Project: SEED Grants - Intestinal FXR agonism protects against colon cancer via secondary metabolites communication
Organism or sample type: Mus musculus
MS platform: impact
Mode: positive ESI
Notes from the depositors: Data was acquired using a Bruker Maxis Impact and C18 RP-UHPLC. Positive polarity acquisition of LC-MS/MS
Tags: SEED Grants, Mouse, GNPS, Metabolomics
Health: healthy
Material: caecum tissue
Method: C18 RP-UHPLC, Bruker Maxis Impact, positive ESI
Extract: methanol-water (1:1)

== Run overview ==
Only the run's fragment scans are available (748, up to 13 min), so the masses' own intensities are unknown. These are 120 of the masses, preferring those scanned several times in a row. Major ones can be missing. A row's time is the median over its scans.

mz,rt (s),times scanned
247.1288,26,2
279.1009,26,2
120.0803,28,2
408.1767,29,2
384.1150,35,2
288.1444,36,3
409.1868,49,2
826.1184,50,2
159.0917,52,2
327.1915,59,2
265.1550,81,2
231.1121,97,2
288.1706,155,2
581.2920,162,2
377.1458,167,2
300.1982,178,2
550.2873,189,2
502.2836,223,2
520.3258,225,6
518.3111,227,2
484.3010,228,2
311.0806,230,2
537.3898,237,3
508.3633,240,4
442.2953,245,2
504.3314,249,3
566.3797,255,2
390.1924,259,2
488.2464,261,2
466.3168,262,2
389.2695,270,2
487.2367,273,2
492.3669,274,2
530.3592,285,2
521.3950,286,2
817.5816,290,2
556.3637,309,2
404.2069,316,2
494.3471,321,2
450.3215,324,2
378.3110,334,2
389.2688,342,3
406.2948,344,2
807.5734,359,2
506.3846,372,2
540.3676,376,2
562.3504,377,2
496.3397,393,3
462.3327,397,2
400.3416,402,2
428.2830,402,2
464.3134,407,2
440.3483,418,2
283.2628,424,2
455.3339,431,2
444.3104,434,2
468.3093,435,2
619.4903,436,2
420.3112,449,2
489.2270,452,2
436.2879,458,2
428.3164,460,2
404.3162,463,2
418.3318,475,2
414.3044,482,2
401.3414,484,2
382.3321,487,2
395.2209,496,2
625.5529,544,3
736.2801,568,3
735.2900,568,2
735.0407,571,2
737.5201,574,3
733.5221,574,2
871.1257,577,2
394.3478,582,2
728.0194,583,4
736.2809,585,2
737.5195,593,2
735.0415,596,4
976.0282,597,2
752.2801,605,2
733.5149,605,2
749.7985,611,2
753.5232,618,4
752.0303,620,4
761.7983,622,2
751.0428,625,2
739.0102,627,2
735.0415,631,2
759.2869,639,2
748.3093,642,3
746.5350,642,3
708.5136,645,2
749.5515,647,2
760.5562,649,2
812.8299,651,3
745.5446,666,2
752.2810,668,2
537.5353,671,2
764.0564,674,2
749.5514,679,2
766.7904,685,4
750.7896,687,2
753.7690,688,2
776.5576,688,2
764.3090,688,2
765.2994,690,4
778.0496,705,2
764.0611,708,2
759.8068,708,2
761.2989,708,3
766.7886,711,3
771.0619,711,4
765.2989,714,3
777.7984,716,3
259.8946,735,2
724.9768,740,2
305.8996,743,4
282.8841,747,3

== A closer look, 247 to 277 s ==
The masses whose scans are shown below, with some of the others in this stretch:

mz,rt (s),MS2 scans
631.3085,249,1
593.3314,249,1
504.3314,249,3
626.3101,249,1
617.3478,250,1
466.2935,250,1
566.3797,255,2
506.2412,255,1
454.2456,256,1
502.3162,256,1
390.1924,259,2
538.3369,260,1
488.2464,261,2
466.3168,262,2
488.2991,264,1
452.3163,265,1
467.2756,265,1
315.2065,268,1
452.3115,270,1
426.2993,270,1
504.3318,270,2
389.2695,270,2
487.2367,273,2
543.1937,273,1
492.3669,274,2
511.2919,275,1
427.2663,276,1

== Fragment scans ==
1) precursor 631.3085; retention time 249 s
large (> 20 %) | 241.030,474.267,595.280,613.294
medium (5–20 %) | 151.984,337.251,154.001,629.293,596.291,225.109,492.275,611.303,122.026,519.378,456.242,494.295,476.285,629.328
Precursor loses HF to 611.303. No formula scored well. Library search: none.

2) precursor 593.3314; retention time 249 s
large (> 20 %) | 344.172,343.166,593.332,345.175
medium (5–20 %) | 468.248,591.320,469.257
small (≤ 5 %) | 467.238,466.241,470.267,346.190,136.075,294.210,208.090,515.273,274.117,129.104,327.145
C33H45N4O6+; most likely C33H44N4O6 as [M+H]+. No structure assigned. Likely class: Tetrapyrroles and derivatives.
Ranked candidates for C33H44N4O6 [M+H]+: CCC1=C(C)C(=O)NC1CC1=NC(=Cc2[nH]c(CC3NC(=O)C(CC)C3C)c(C)c2CCC(=O)O)C(CCC(=O)O)=C1C (in silico) 12% | CCC=C(C)C(Cc1[nH]c(C=C2N=C(CC3NC(=O)C(C)=C3CC)C(C)=C2CCC(=O)O)c(CCC(=O)O)c1C)NC=O 4% | not listed 84%

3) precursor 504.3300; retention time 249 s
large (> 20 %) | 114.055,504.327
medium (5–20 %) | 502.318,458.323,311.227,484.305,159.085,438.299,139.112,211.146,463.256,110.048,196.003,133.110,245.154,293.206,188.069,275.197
Precursor loses CH2O2 to 458.323. Tentative composition C29H46NO6+. This scan alone may not settle the call.

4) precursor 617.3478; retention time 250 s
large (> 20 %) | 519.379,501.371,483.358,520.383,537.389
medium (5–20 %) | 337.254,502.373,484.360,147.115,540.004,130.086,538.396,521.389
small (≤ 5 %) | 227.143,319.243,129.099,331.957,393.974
Precursor loses SO3 to 537.389. Small ions: 130.086 C6H12NO2+. No formula scored well. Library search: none.

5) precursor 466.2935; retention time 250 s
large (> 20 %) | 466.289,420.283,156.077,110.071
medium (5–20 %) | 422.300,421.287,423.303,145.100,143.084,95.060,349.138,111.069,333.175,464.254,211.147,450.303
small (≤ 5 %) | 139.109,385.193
Small ions: 145.100 C11H13+, 110.071 C5H8N3+, 95.060 C5H7N2+. No formula scored well. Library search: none.

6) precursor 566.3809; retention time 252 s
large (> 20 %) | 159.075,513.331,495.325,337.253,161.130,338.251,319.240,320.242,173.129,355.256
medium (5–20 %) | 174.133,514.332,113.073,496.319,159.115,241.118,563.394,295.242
Tentative composition C30H52N3O7+. This scan alone may not settle the call.

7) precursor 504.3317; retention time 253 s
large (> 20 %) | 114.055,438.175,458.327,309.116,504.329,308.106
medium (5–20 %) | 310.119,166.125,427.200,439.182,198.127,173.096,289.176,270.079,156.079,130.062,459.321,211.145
Precursor loses CH2O2 to 458.327. Tentative composition C29H46NO6+.

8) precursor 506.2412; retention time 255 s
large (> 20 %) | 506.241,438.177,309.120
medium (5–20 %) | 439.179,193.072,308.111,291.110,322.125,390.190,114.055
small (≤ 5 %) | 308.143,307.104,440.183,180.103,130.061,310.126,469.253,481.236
Precursor loses C5H8 to 438.177. Small ions: 114.055 C5H8NO2+. No formula scored well. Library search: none.

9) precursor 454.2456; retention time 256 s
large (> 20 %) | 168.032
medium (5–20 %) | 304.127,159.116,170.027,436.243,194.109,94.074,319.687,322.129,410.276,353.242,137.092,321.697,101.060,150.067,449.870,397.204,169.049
Small ions: 159.116 C12H15+, 101.060 C5H9O2+. No formula scored well. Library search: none.

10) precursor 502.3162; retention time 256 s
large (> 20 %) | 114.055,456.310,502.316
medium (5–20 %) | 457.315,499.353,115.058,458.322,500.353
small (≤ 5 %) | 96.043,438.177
Precursor loses CH2O2 to 456.310. Tentative composition C29H44NO6+. This scan alone may not settle the call.

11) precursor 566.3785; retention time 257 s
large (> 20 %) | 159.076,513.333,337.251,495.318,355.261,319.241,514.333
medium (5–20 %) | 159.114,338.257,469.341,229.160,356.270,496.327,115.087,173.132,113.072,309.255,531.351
C30H52N3O7+; most likely C30H51N3O7 as [M+H]+. No structure assigned. Likely class: Steroids and steroid derivatives.

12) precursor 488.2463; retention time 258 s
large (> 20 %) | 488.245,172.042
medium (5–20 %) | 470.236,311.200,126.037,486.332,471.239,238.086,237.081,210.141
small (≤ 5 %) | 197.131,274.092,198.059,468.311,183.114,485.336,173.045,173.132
Precursor loses H2O to 470.236. Small ions: 173.132 C13H17+. No formula scored well. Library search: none.

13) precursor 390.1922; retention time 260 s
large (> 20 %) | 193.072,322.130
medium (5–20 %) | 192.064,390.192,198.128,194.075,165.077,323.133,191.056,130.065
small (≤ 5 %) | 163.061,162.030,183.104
[M+H]+ of Roquefortine C (C22H23N5O2); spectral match. C=CC(C)(C)C12CC3C(O)=NC(=Cc4cnc[nH]4)C(=O)N3C1Nc1ccccc12

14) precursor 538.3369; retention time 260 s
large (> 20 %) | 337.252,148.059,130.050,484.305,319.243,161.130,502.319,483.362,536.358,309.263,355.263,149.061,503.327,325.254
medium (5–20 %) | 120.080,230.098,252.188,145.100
Precursor loses 3 H2O to 484.305. Ion formula C29H48NO8+; adduct and structure open.

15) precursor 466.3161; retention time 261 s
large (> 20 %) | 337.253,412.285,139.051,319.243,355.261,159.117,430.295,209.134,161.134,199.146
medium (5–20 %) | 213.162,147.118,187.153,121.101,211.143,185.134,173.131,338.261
Precursor loses 2 H2O to 430.295, 3 H2O to 412.285. Tentatively glycohyocholic acid, CC(CCC(=O)NCC(=O)O)C1CCC2C3C(O)C(O)C4CC(O)CCC4(C)C3CCC12C or a related isomer (C26H43NO6, [M+H]+). Likely class: Steroids and steroid derivatives.
Ranked candidates for C26H43NO6 [M+H]+: CC(CCC(=O)NCC(=O)O)C1CCC2C3(O)CCC4CC(O)CCC4(C)C3CC(O)C12C 4% | glycohyocholic acid, CC(CCC(=O)NCC(=O)O)C1CCC2C3C(O)C(O)C4CC(O)CCC4(C)C3CCC12C 4% | CC(CCC(=O)NCC(=O)O)C1CCC2C3CC(O)C4(O)CC(O)CCC4(C)C3CCC12C 4% | not listed 88%

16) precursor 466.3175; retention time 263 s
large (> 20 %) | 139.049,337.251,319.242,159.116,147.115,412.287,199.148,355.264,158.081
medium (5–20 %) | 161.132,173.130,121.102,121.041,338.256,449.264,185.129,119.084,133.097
Precursor loses 3 H2O to 412.287. Ion formula C26H44NO6+; adduct and structure open. This scan alone may not settle the call.

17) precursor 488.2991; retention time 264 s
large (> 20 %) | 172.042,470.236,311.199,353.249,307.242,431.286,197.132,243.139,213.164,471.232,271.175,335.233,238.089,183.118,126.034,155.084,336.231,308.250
Appears at about the same time as scan 15, and the two masses fit one molecule, C26H43NO6, as [M+H]+ there and [M+Na]+ here. The ion is then C26H43NNaO6+.

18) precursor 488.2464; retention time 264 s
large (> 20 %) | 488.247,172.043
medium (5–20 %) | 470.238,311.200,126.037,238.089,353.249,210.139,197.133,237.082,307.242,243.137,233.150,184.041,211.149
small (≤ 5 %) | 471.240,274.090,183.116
No formula scored well. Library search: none.

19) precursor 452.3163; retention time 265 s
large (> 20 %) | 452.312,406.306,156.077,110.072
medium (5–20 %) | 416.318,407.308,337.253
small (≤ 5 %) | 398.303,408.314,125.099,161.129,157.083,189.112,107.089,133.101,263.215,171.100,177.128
Small ions: 133.101 C10H13+. No formula scored well. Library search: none.

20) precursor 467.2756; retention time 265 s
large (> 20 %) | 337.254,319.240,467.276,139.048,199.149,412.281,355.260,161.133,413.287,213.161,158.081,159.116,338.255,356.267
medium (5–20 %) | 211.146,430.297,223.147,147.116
Small ions: 161.133 C12H17+, 158.081 C7H12NO3+, 147.116 C11H15+. No formula scored well. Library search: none.

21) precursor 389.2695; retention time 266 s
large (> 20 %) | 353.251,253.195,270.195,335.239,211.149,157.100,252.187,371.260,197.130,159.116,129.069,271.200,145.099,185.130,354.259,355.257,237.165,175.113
Ion formula C24H37O4+; adduct and structure open.

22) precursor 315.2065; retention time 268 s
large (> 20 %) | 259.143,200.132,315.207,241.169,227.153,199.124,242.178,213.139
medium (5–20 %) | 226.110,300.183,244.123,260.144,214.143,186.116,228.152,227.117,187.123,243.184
Ion formula C19H27N2O2+; adduct and structure open.

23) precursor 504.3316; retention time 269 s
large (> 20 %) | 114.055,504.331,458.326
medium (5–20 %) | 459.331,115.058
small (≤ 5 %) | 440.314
Precursor loses CH2O2 to 458.326. Tentative composition C29H46NO6+. Likely class: Steroids and steroid derivatives.

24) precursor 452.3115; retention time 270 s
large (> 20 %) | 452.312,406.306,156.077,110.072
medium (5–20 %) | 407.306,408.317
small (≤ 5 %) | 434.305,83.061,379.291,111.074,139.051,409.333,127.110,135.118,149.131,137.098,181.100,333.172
Precursor loses CH2O2 to 406.306. C24H42N3O5+; most likely C24H41N3O5 as [M+H]+. No structure assigned. This scan alone may not settle the call.
Ranked candidates for C24H41N3O5 [M+H]+: O=C(O)CCCCCCCCCCCCCCCCC(=O)NC(Cc1cnc[nH]1)C(=O)O (in silico) 17% | not listed 83%

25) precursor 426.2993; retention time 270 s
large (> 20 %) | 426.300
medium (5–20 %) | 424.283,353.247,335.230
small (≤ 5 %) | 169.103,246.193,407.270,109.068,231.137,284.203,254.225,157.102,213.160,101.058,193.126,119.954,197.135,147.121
Tentative composition C27H40NO3+.

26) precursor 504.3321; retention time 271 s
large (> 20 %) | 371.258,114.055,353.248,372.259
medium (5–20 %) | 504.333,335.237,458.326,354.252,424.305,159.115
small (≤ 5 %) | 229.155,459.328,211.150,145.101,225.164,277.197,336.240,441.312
Precursor loses CH2O2 to 458.326. Ion formula C29H46NO6+; adduct and structure open. This scan alone may not settle the call.
Ranked candidates for C29H45NO6 [M+H]+: C#CCC(NC(=O)CCC(C)C1CCC2C3C(O)CC4CC(O)CCC4(C)C3CC(O)C12C)C(=O)O 12% | not listed 88%

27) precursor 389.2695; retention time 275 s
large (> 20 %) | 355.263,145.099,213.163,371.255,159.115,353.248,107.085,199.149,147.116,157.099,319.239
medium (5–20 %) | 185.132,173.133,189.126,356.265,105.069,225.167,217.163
Precursor loses 2 H2O to 353.248. Ion formula C24H37O4+; adduct and structure open. This scan alone may not settle the call.

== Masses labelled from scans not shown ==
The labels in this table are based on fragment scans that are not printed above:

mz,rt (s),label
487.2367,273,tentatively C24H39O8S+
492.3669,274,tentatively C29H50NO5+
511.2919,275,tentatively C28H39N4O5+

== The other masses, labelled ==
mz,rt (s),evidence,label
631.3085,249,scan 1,unlabelled
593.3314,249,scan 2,probably C33H44N4O6 [M+H]+
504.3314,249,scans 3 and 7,tentatively C29H46NO6+
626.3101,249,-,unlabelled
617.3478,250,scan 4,unlabelled
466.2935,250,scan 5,unlabelled
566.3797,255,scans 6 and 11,probably C30H51N3O7 [M+H]+
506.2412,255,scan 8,unlabelled
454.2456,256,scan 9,unlabelled
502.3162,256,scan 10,tentatively C29H44NO6+
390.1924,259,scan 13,"putatively Roquefortine C, C22H23N5O2 [M+H]+"
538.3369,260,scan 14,probably C29H48NO8+
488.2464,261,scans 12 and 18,unlabelled
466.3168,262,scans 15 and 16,"tentatively glycohyocholic acid or an isomer, C26H43NO6 [M+H]+"
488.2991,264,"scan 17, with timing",probably [M+Na]+ of the molecule that gives 466.3168 (tentatively glycohyocholic acid or an isomer)
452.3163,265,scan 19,unlabelled
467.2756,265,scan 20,unlabelled
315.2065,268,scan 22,C19H27N2O2+
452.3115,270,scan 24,probably C24H41N3O5 [M+H]+
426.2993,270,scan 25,tentatively C27H40NO3+
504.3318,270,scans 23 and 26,tentatively C29H46NO6+
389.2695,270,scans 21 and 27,probably C24H37O4+
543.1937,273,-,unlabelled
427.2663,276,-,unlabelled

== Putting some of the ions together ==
- At 262 s, 2 masses probably come from one molecule, tentatively glycohyocholic acid or an isomer (C26H43NO6): 466.3168 [M+H]+ and 488.2991 [M+Na]+.